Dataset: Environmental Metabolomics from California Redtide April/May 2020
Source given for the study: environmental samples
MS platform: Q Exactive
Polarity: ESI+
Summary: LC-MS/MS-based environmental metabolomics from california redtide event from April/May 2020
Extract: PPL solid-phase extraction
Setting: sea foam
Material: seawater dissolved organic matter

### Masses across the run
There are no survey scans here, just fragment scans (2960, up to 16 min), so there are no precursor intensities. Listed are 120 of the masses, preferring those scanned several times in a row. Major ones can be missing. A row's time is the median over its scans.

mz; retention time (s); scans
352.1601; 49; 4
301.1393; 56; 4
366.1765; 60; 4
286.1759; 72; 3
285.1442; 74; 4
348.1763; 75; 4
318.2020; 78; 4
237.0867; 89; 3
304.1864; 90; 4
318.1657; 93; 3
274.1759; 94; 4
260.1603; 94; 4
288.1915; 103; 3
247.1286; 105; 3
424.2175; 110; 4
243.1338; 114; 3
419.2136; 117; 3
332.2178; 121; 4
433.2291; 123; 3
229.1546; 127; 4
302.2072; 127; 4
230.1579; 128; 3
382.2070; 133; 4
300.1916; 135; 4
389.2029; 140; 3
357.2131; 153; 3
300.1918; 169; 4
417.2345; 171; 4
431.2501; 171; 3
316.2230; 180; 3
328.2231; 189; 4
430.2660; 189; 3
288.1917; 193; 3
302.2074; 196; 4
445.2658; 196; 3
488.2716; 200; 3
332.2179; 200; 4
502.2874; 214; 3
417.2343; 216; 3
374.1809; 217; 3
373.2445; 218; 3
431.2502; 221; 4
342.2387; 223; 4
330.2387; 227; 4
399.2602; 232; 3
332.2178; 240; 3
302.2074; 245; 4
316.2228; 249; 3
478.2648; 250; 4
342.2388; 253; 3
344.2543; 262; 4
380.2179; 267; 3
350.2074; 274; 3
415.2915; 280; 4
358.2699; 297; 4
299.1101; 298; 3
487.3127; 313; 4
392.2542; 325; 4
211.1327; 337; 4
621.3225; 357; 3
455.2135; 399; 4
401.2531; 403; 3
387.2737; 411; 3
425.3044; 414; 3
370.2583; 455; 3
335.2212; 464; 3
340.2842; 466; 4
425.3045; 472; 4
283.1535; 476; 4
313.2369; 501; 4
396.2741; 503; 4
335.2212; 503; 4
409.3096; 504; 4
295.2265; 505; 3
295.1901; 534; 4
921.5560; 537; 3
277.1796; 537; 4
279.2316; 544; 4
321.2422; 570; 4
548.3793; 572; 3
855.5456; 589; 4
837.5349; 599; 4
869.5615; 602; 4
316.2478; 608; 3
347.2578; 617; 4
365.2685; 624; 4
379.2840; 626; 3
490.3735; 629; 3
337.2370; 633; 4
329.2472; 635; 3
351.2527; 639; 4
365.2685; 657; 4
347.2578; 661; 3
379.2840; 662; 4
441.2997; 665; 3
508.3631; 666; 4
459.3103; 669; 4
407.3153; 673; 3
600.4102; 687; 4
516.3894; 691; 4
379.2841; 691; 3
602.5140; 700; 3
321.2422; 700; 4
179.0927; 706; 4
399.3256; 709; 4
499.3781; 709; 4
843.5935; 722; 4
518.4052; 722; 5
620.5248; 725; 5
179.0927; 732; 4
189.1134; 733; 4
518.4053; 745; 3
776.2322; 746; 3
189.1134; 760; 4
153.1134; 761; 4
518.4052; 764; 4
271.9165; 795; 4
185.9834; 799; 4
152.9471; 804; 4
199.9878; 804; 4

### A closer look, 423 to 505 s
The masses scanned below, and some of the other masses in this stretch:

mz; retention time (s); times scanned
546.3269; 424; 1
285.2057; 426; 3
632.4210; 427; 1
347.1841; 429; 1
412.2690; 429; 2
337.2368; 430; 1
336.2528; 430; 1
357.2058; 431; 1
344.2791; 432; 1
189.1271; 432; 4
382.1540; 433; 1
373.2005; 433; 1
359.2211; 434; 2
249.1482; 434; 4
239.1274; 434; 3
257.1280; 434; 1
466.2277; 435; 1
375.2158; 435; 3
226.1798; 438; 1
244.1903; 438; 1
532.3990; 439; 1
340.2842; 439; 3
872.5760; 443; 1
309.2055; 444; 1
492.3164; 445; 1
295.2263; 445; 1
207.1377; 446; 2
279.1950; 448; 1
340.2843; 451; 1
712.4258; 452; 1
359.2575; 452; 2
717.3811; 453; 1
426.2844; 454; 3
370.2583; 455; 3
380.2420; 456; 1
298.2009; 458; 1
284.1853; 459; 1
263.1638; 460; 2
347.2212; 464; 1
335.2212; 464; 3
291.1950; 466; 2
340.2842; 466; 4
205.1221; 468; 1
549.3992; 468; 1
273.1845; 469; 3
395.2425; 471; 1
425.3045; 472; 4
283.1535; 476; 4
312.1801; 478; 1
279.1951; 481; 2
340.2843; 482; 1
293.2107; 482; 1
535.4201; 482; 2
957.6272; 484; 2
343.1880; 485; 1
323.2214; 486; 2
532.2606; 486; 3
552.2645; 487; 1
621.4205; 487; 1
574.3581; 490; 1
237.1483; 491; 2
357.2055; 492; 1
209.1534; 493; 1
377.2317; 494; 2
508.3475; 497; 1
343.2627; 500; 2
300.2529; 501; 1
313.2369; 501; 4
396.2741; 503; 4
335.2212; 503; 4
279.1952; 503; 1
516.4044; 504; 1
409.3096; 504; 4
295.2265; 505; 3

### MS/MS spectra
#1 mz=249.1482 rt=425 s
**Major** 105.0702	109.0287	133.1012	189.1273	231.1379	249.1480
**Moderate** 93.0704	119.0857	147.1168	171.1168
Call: The ion is C15H21O3+.
Peaks:
93.0704 = C7H9+ (loss of C8H12O3)
105.0702 = C8H9+ (loss of C7H12O3)
109.0287 = C6H5O2+ (loss of C9H16O)
119.0857 = C9H11+ (loss of C6H10O3)
171.1168 = C13H15+ (loss of C2H6O3)
189.1273 = C13H17O+ (loss of C2H4O2)
231.1379 = C15H19O2+ (loss of H2O)
249.1480 = precursor

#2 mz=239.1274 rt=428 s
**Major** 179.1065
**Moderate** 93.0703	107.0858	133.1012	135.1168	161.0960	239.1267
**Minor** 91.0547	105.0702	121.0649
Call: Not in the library, but it fragments like Loliolide (CC1(C)CC(O)CC2(C)OC(=O)C=C12) offset by +42.0106 = +C2H2O. Likely C13H18O4, observed as [M+H]+. Reads as an acetyl group added. The formula is firmer than the structure.
Peaks:
91.0547 = C7H7+ (loss of C6H12O4)
93.0703 = C7H9+ (loss of C6H10O4)
105.0702 = C8H9+ (loss of C5H10O4)
107.0858 = C8H11+ (loss of C5H8O4)
121.0649 = C8H9O+ (loss of C5H10O3)
135.1168 = C10H15+ (loss of C3H4O4)
161.0960 = C11H13O+ (loss of C2H6O3)
179.1065 = C11H15O2+ (loss of C2H4O2)
239.1267 = precursor

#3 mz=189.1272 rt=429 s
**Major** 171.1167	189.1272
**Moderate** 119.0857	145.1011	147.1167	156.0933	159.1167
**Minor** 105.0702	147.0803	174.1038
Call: The ion is C13H17O+.
Peaks:
105.0702 = C8H9+ (loss of C5H8O)
119.0857 = C9H11+ (loss of C4H6O)
147.0803 = C10H11O+ (loss of C3H6)
156.0933 = C12H12+•
159.1167 = C12H15+ (loss of CH2O)
171.1167 = C13H15+ (loss of H2O)
174.1038 = C12H14O+•
189.1272 = precursor

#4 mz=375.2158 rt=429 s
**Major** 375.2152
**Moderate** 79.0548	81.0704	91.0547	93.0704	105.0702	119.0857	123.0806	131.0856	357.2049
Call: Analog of Bufarenogin (CC12CCC(O)CC1CCC1C2C(=O)C(O)C2(C)C(c3ccc(=O)oc3)CCC12O); mass difference -42.0106, -C2H2O. Ion C22H31O5+, neutral C22H30O5. The link is tentative.
Peaks:
79.0548 = C6H7+
81.0704 = C6H9+
91.0547 = C7H7+
93.0704 = C7H9+
105.0702 = C8H9+
119.0857 = C9H11+
375.2152 = precursor

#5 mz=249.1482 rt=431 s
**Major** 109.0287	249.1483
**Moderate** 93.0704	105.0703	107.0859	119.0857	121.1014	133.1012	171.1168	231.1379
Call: The ion is C15H21O3+.
Peaks:
93.0704 = C7H9+ (loss of C8H12O3)
105.0703 = C8H9+ (loss of C7H12O3)
107.0859 = C8H11+ (loss of C7H10O3)
109.0287 = C6H5O2+ (loss of C9H16O)
119.0857 = C9H11+ (loss of C6H10O3)
171.1168 = C13H15+ (loss of C2H6O3)
231.1379 = C15H19O2+ (loss of H2O)
249.1483 = precursor

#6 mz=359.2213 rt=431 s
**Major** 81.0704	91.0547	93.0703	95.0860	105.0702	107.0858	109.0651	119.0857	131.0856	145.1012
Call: The ion is C22H31O4+.
Peaks:
81.0704 = C6H9+
91.0547 = C7H7+
93.0703 = C7H9+
95.0860 = C7H11+
105.0702 = C8H9+
107.0858 = C8H11+
109.0651 = C7H9O+
119.0857 = C9H11+

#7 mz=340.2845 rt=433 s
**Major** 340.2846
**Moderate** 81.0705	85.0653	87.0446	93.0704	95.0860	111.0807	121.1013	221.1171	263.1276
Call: The ion is C20H38NO3+.
Peaks:
81.0705 = C6H9+
85.0653 = C5H9O+
87.0446 = C4H7O2+
93.0704 = C7H9+
95.0860 = C7H11+
111.0807 = C7H11O+
340.2846 = precursor

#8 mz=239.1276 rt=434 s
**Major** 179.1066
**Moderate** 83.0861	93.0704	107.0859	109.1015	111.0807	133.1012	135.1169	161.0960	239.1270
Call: C13H19O4+; most likely C13H18O4 as [M+H]+. No structure assigned.
Ranked candidates for C13H18O4 [M+H]+:
CC(=O)OC1CC(C)(C)C2=CC(=O)OC2(C)C1 (in silico) 0.17
CC(=O)OC1CCC2(C)OC(=O)C=C2C1(C)C 0.08
other 0.75
Peaks:
83.0861 = C6H11+ (loss of C7H8O4)
93.0704 = C7H9+ (loss of C6H10O4)
107.0859 = C8H11+ (loss of C5H8O4)
109.1015 = C8H13+ (loss of C5H6O4)
111.0807 = C7H11O+ (loss of C6H8O3)
135.1169 = C10H15+ (loss of C3H4O4)
161.0960 = C11H13O+ (loss of C2H6O3)
179.1066 = C11H15O2+ (loss of C2H4O2)
239.1270 = precursor

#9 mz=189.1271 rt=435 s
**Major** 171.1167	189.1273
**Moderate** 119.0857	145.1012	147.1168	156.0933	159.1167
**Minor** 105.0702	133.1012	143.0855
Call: The ion is C13H17O+.
Peaks:
105.0702 = C8H9+ (loss of C5H8O)
119.0857 = C9H11+ (loss of C4H6O)
143.0855 = C11H11+ (loss of C2H6O)
156.0933 = C12H12+•
159.1167 = C12H15+ (loss of CH2O)
171.1167 = C13H15+ (loss of H2O)
189.1273 = precursor

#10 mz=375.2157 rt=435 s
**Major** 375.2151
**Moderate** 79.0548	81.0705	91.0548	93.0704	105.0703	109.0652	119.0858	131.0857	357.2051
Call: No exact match. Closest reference: Bufarenogin, CC12CCC(O)CC1CCC1C2C(=O)C(O)C2(C)C(c3ccc(=O)oc3)CCC12O ([M+H]+ 417.2272), shifted by -42.0106 (-C2H2O). Likely C22H30O5, observed as [M+H]+. The link is tentative.
Peaks:
79.0548 = C6H7+
81.0705 = C6H9+
91.0548 = C7H7+
93.0704 = C7H9+
105.0703 = C8H9+
109.0652 = C7H9O+
119.0858 = C9H11+
357.2051 = C22H29O4+ (loss of H2O)
375.2151 = precursor

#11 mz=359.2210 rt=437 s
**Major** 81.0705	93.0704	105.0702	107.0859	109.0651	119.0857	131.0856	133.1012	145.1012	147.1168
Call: The ion is C22H31O4+.
Peaks:
81.0705 = C6H9+
93.0704 = C7H9+
105.0702 = C8H9+
107.0859 = C8H11+
109.0651 = C7H9O+
119.0857 = C9H11+

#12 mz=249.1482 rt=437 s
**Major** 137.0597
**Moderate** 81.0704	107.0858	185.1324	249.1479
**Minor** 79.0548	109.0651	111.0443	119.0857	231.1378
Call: The ion is C15H21O3+.
Peaks:
79.0548 = C6H7+ (loss of C9H14O3)
81.0704 = C6H9+ (loss of C9H12O3)
107.0858 = C8H11+ (loss of C7H10O3)
109.0651 = C7H9O+ (loss of C8H12O2)
111.0443 = C6H7O2+ (loss of C9H14O)
119.0857 = C9H11+ (loss of C6H10O3)
137.0597 = C8H9O2+ (loss of C7H12O)
185.1324 = C14H17+ (loss of CH2O2 + H2O)
231.1378 = C15H19O2+ (loss of H2O)
249.1479 = precursor

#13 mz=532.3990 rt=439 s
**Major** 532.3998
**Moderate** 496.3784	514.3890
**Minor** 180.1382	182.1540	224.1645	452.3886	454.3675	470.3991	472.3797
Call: The ion is C32H54NO5+.
Peaks:
180.1382 = C11H18NO+
182.1540 = C11H20NO+
224.1645 = C13H22NO2+
452.3886 = C31H50NO+ (loss of CH4O4)
454.3675 = C30H48NO2+ (loss of C2H6O3)
470.3991 = C31H52NO2+ (loss of CH2O3)
472.3797 = C30H50NO3+ (loss of C2H4O2)
496.3784 = C32H50NO3+ (loss of 2 H2O)
514.3890 = C32H52NO4+ (loss of H2O)
532.3998 = precursor

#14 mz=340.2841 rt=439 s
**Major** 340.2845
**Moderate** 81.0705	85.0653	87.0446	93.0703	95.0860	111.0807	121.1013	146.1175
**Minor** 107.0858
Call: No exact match. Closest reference: FA 13:1 amide of alanine ([M+H]+ 284.2220), shifted by +56.0626 (+C4H8). Ion C20H38NO3+, neutral C20H37NO3. The link is tentative.
Peaks:
81.0705 = C6H9+
85.0653 = C5H9O+
93.0703 = C7H9+
95.0860 = C7H11+
107.0858 = C8H11+
111.0807 = C7H11O+
146.1175 = C7H16NO2+ (loss of C13H22O)
340.2845 = precursor

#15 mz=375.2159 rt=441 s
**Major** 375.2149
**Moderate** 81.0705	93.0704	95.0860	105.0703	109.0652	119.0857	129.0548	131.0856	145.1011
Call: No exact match. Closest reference: Bufarenogin, CC12CCC(O)CC1CCC1C2C(=O)C(O)C2(C)C(c3ccc(=O)oc3)CCC12O ([M+H]+ 417.2272), shifted by -42.0106 (-C2H2O). Ion C22H31O5+, neutral C22H30O5. The formula is firmer than the structure.
Peaks:
81.0705 = C6H9+
93.0704 = C7H9+
95.0860 = C7H11+
105.0703 = C8H9+
109.0652 = C7H9O+
119.0857 = C9H11+
375.2149 = precursor

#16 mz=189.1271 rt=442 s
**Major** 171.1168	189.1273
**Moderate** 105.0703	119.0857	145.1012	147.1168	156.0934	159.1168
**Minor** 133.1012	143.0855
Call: The ion is C13H17O+.
Peaks:
105.0703 = C8H9+ (loss of C5H8O)
119.0857 = C9H11+ (loss of C4H6O)
143.0855 = C11H11+ (loss of C2H6O)
156.0934 = C12H12+•
159.1168 = C12H15+ (loss of CH2O)
171.1168 = C13H15+ (loss of H2O)
189.1273 = precursor

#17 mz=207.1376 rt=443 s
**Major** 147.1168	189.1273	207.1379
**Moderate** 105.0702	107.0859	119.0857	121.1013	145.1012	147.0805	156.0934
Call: C13H19O2+; most likely C13H18O2 as [M+H]+. No structure assigned.
Peaks:
105.0702 = C8H9+ (loss of C5H10O2)
107.0859 = C8H11+ (loss of C5H8O2)
119.0857 = C9H11+ (loss of C4H8O2)
147.0805 = C10H11O+ (loss of C3H8O)
156.0934 = C12H12+•
189.1273 = C13H17O+ (loss of H2O)
207.1379 = precursor

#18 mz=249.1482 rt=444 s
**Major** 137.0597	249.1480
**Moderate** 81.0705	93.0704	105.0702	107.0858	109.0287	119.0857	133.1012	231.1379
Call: C15H21O3+; most likely C15H20O3 as [M+H]+. No structure assigned.
Peaks:
81.0705 = C6H9+ (loss of C9H12O3)
93.0704 = C7H9+ (loss of C8H12O3)
105.0702 = C8H9+ (loss of C7H12O3)
107.0858 = C8H11+ (loss of C7H10O3)
109.0287 = C6H5O2+ (loss of C9H16O)
119.0857 = C9H11+ (loss of C6H10O3)
137.0597 = C8H9O2+ (loss of C7H12O)
231.1379 = C15H19O2+ (loss of H2O)
249.1480 = precursor

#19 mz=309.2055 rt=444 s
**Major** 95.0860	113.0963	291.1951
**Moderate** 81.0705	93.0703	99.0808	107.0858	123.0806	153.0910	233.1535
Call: The ion is C18H29O4+.
Peaks:
81.0705 = C6H9+
93.0703 = C7H9+
95.0860 = C7H11+
99.0808 = C6H11O+
107.0858 = C8H11+
113.0963 = C7H13O+ (loss of C11H16O3)
153.0910 = C9H13O2+ (loss of C9H16O2)
233.1535 = C15H21O2+ (loss of C3H8O2)
291.1951 = C18H27O3+ (loss of H2O)

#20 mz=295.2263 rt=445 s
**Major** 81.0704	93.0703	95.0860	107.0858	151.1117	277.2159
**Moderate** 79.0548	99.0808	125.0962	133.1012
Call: The ion is C18H31O3+.
Peaks:
79.0548 = C6H7+
81.0704 = C6H9+
93.0703 = C7H9+
95.0860 = C7H11+
99.0808 = C6H11O+ (loss of C12H20O2)
107.0858 = C8H11+ (loss of C10H20O3)
125.0962 = C8H13O+ (loss of C10H18O2)
151.1117 = C10H15O+ (loss of C8H16O2)
277.2159 = C18H29O2+ (loss of H2O)

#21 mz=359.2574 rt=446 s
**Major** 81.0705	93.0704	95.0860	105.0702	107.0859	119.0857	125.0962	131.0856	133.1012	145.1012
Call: The ion is C23H35O3+.
Peaks:
81.0705 = C6H9+
93.0704 = C7H9+
95.0860 = C7H11+
105.0702 = C8H9+
107.0859 = C8H11+
119.0857 = C9H11+
125.0962 = C8H13O+

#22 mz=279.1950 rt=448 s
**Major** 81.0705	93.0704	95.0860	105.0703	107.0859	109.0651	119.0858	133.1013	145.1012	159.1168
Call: C17H27O3+; most likely C17H26O3 as [M+H]+. No structure assigned.
Peaks:
81.0705 = C6H9+ (loss of C11H18O3)
93.0704 = C7H9+ (loss of C10H18O3)
95.0860 = C7H11+ (loss of C10H16O3)
105.0703 = C8H9+ (loss of C9H18O3)
107.0859 = C8H11+ (loss of C9H16O3)
109.0651 = C7H9O+ (loss of C10H18O2)
119.0858 = C9H11+ (loss of C8H16O3)
159.1168 = C12H15+ (loss of C5H12O3)

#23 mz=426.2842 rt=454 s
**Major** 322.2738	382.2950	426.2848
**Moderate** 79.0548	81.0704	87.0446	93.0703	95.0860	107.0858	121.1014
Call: Ion formula probably C23H40NO6+.
Peaks:
79.0548 = C6H7+
81.0704 = C6H9+
87.0446 = C4H7O2+
93.0703 = C7H9+
95.0860 = C7H11+
107.0858 = C8H11+
322.2738 = C20H36NO2+ (loss of C3H4O4)
382.2950 = C22H40NO4+ (loss of CO2)
426.2848 = precursor

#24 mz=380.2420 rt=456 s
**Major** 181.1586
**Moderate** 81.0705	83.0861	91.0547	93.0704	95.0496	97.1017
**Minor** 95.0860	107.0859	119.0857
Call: The ion is C21H34NO5+.
Peaks:
81.0705 = C6H9+
83.0861 = C6H11+
91.0547 = C7H7+
93.0704 = C7H9+
95.0496 = C6H7O+
95.0860 = C7H11+
97.1017 = C7H13+
107.0859 = C8H11+
119.0857 = C9H11+
181.1586 = C12H21O+ (loss of C9H13NO4)

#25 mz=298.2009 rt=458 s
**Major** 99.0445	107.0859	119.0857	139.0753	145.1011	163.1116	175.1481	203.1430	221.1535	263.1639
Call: The ion is C16H28NO4+.
Peaks:
99.0445 = C5H7O2+ (loss of C11H21NO2)
107.0859 = C8H11+ (loss of C8H17NO4)
119.0857 = C9H11+ (loss of C7H17NO4)
139.0753 = C8H11O2+ (loss of C8H17NO2)
163.1116 = C11H15O+ (loss of C5H13NO3)
175.1481 = C13H19+ (loss of C3H9NO4)
203.1430 = C14H19O+
221.1535 = C14H21O2+ (loss of C2H7NO2)
263.1639 = C16H23O3+ (loss of H2O + NH3)

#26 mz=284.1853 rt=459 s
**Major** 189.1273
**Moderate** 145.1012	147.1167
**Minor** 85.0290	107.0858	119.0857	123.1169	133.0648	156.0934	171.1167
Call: The ion is C15H26NO4+.
Peaks:
107.0858 = C8H11+ (loss of C7H15NO4)
119.0857 = C9H11+ (loss of C6H15NO4)
123.1169 = C9H15+ (loss of C6H11NO4)
133.0648 = C9H9O+
171.1167 = C13H15+
189.1273 = C13H17O+

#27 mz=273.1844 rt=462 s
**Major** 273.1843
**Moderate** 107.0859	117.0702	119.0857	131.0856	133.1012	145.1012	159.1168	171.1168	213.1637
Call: The ion is C18H25O2+.
Peaks:
107.0859 = C8H11+ (loss of C10H14O2)
117.0702 = C9H9+ (loss of C9H16O2)
119.0857 = C9H11+ (loss of C9H14O2)
159.1168 = C12H15+ (loss of C6H10O2)
171.1168 = C13H15+ (loss of C5H10O2)
213.1637 = C16H21+ (loss of C2H4O2)
273.1843 = precursor

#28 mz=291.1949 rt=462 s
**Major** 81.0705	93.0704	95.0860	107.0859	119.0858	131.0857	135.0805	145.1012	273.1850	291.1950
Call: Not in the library, but it fragments like nandrolone (CC12CCC3C4=C(CCC3C1CCC2O)CC(=O)CC4) offset by +15.9949 = +O. Formula C18H26O3, [M+H]+. Reads as an extra oxygen (hydroxylated or oxidized form). The formula is firmer than the structure.
Peaks:
81.0705 = C6H9+
93.0704 = C7H9+ (loss of C11H18O3)
95.0860 = C7H11+ (loss of C11H16O3)
107.0859 = C8H11+ (loss of C10H16O3)
119.0858 = C9H11+ (loss of C9H16O3)
135.0805 = C9H11O+ (loss of C9H16O2)
273.1850 = C18H25O2+ (loss of H2O)
291.1950 = precursor

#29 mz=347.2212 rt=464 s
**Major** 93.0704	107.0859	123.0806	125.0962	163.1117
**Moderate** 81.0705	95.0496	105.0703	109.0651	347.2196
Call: Low-mass fragments fit 163.1117 C11H15O+, 125.0962 C8H13O+, 109.0651 C7H9O+, 107.0859 C8H11+, 105.0703 C8H9+, 95.0496 C6H7O+, 93.0704 C7H9+, 81.0705 C6H9+. No confident formula. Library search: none.

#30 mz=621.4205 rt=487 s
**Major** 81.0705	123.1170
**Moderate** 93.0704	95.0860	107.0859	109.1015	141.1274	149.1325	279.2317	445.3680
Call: Tentative formulas, best first: C32H61O11+, score 0.81. If right, neutral C32H60O11, [M+H]+. If C32H61O11+: assigned product ions: 445.3680 C29H49O3+, 279.2317 C18H31O2+, 149.1325 C11H17+, 141.1274 C9H17O+, 123.1170 C9H15+, 109.1015 C8H13+, 107.0859 C8H11+, 95.0860 C7H11+, 93.0704 C7H9+, 81.0705 C6H9+. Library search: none.

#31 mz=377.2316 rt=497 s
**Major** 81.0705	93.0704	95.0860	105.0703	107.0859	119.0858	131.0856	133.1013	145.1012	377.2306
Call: C22H33O5+; most likely C22H32O5 as [M+H]+. No structure assigned.
Peaks:
81.0705 = C6H9+
93.0704 = C7H9+
95.0860 = C7H11+
105.0703 = C8H9+
107.0859 = C8H11+
119.0858 = C9H11+
377.2306 = precursor

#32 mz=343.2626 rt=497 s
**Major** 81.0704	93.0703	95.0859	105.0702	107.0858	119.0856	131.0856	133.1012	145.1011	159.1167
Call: The ion is C23H35O2+.
Peaks:
81.0704 = C6H9+
93.0703 = C7H9+
95.0859 = C7H11+
105.0702 = C8H9+
107.0858 = C8H11+
119.0856 = C9H11+
159.1167 = C12H15+ (loss of C11H20O2)

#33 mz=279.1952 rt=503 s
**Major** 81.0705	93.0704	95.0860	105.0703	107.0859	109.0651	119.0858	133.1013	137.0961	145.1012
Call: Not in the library, but it fragments like 8-[3-oxo-2-[(E)-pent-2-enyl]cyclopenten-1-yl]octanoic acid (CCC=CCC1=C(CCCCCCCC(=O)O)CCC1=O) offset by -14.0157 = -CH2. Likely C17H26O3, observed as [M+H]+. The link is tentative.
Peaks:
81.0705 = C6H9+ (loss of C11H18O3)
93.0704 = C7H9+ (loss of C10H18O3)
95.0860 = C7H11+ (loss of C10H16O3)
105.0703 = C8H9+ (loss of C9H18O3)
107.0859 = C8H11+ (loss of C9H16O3)
109.0651 = C7H9O+ (loss of C10H18O2)
119.0858 = C9H11+ (loss of C8H16O3)
137.0961 = C9H13O+ (loss of C8H14O2)

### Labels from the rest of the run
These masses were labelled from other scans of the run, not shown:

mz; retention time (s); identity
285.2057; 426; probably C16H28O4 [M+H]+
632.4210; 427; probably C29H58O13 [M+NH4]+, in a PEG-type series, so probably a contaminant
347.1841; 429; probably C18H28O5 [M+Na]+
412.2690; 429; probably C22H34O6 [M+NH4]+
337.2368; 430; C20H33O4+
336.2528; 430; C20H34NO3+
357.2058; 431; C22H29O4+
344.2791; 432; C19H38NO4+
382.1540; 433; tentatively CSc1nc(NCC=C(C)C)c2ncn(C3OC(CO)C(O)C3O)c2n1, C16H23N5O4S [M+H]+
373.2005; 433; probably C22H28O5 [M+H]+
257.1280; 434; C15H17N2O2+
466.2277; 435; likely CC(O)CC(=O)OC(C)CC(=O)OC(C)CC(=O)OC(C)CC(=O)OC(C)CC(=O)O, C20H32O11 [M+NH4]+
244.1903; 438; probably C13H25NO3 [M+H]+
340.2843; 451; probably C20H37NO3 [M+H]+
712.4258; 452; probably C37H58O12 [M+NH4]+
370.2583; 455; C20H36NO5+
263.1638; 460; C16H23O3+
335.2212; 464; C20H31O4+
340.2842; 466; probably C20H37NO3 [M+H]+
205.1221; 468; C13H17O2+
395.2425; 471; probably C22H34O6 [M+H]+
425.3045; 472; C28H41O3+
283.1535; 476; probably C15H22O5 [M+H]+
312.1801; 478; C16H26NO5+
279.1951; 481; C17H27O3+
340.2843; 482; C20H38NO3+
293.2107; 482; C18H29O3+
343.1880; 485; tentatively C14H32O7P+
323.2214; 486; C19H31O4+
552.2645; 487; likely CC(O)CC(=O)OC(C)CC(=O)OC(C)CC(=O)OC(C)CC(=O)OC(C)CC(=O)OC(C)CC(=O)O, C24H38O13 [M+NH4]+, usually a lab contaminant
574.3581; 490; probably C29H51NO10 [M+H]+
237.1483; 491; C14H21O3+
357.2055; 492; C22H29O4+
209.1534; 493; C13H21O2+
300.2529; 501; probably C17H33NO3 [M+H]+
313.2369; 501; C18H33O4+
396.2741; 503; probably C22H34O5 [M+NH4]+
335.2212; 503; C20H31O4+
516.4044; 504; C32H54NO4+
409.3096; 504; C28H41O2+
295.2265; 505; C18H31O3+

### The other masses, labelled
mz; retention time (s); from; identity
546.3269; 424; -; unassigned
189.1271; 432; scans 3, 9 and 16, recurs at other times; C13H17O+ (perhaps background, or a peak's tail)
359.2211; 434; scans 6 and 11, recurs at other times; C22H31O4+ (perhaps background, or a peak's tail)
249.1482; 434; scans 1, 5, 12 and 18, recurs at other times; probably C15H20O3 [M+H]+ (perhaps background, or a peak's tail)
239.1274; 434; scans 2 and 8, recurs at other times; probably C13H18O4 [M+H]+ (perhaps background, or a peak's tail)
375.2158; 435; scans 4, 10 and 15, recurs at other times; probably C22H30O5 [M+H]+ (perhaps background, or a peak's tail)
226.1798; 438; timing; probably [M+H-H2O]+ of the molecule that gives 244.1903 (C13H25NO3)
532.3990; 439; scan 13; C32H54NO5+
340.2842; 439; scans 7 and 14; probably C20H37NO3 [M+H]+
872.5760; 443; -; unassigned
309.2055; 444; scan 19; C18H29O4+
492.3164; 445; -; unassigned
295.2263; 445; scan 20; C18H31O3+
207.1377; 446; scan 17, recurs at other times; probably C13H18O2 [M+H]+ (perhaps background, or a peak's tail)
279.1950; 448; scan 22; probably C17H26O3 [M+H]+
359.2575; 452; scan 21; C23H35O3+
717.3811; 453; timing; probably [M+Na]+ of the molecule that gives 712.4258 (C37H58O12)
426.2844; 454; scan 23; tentatively C23H40NO6+
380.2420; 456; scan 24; C21H34NO5+
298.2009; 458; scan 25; C16H28NO4+
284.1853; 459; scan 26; C15H26NO4+
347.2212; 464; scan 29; unassigned
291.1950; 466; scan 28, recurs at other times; probably C18H26O3 [M+H]+ (perhaps background, or a peak's tail)
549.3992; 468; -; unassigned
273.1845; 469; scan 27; C18H25O2+
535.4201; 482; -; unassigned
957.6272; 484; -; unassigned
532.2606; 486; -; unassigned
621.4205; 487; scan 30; unassigned
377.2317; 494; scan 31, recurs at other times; probably C22H32O5 [M+H]+ (perhaps background, or a peak's tail)
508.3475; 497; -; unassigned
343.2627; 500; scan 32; C23H35O2+
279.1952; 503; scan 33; probably C17H26O3 [M+H]+

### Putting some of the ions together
- At 438 s, 2 masses probably come from one molecule, C13H25NO3: 244.1903 [M+H]+ and 226.1798 [M+H-H2O]+.
- At 452 s, 2 masses probably come from one molecule, C37H58O12: 712.4258 [M+NH4]+ and 717.3811 [M+Na]+.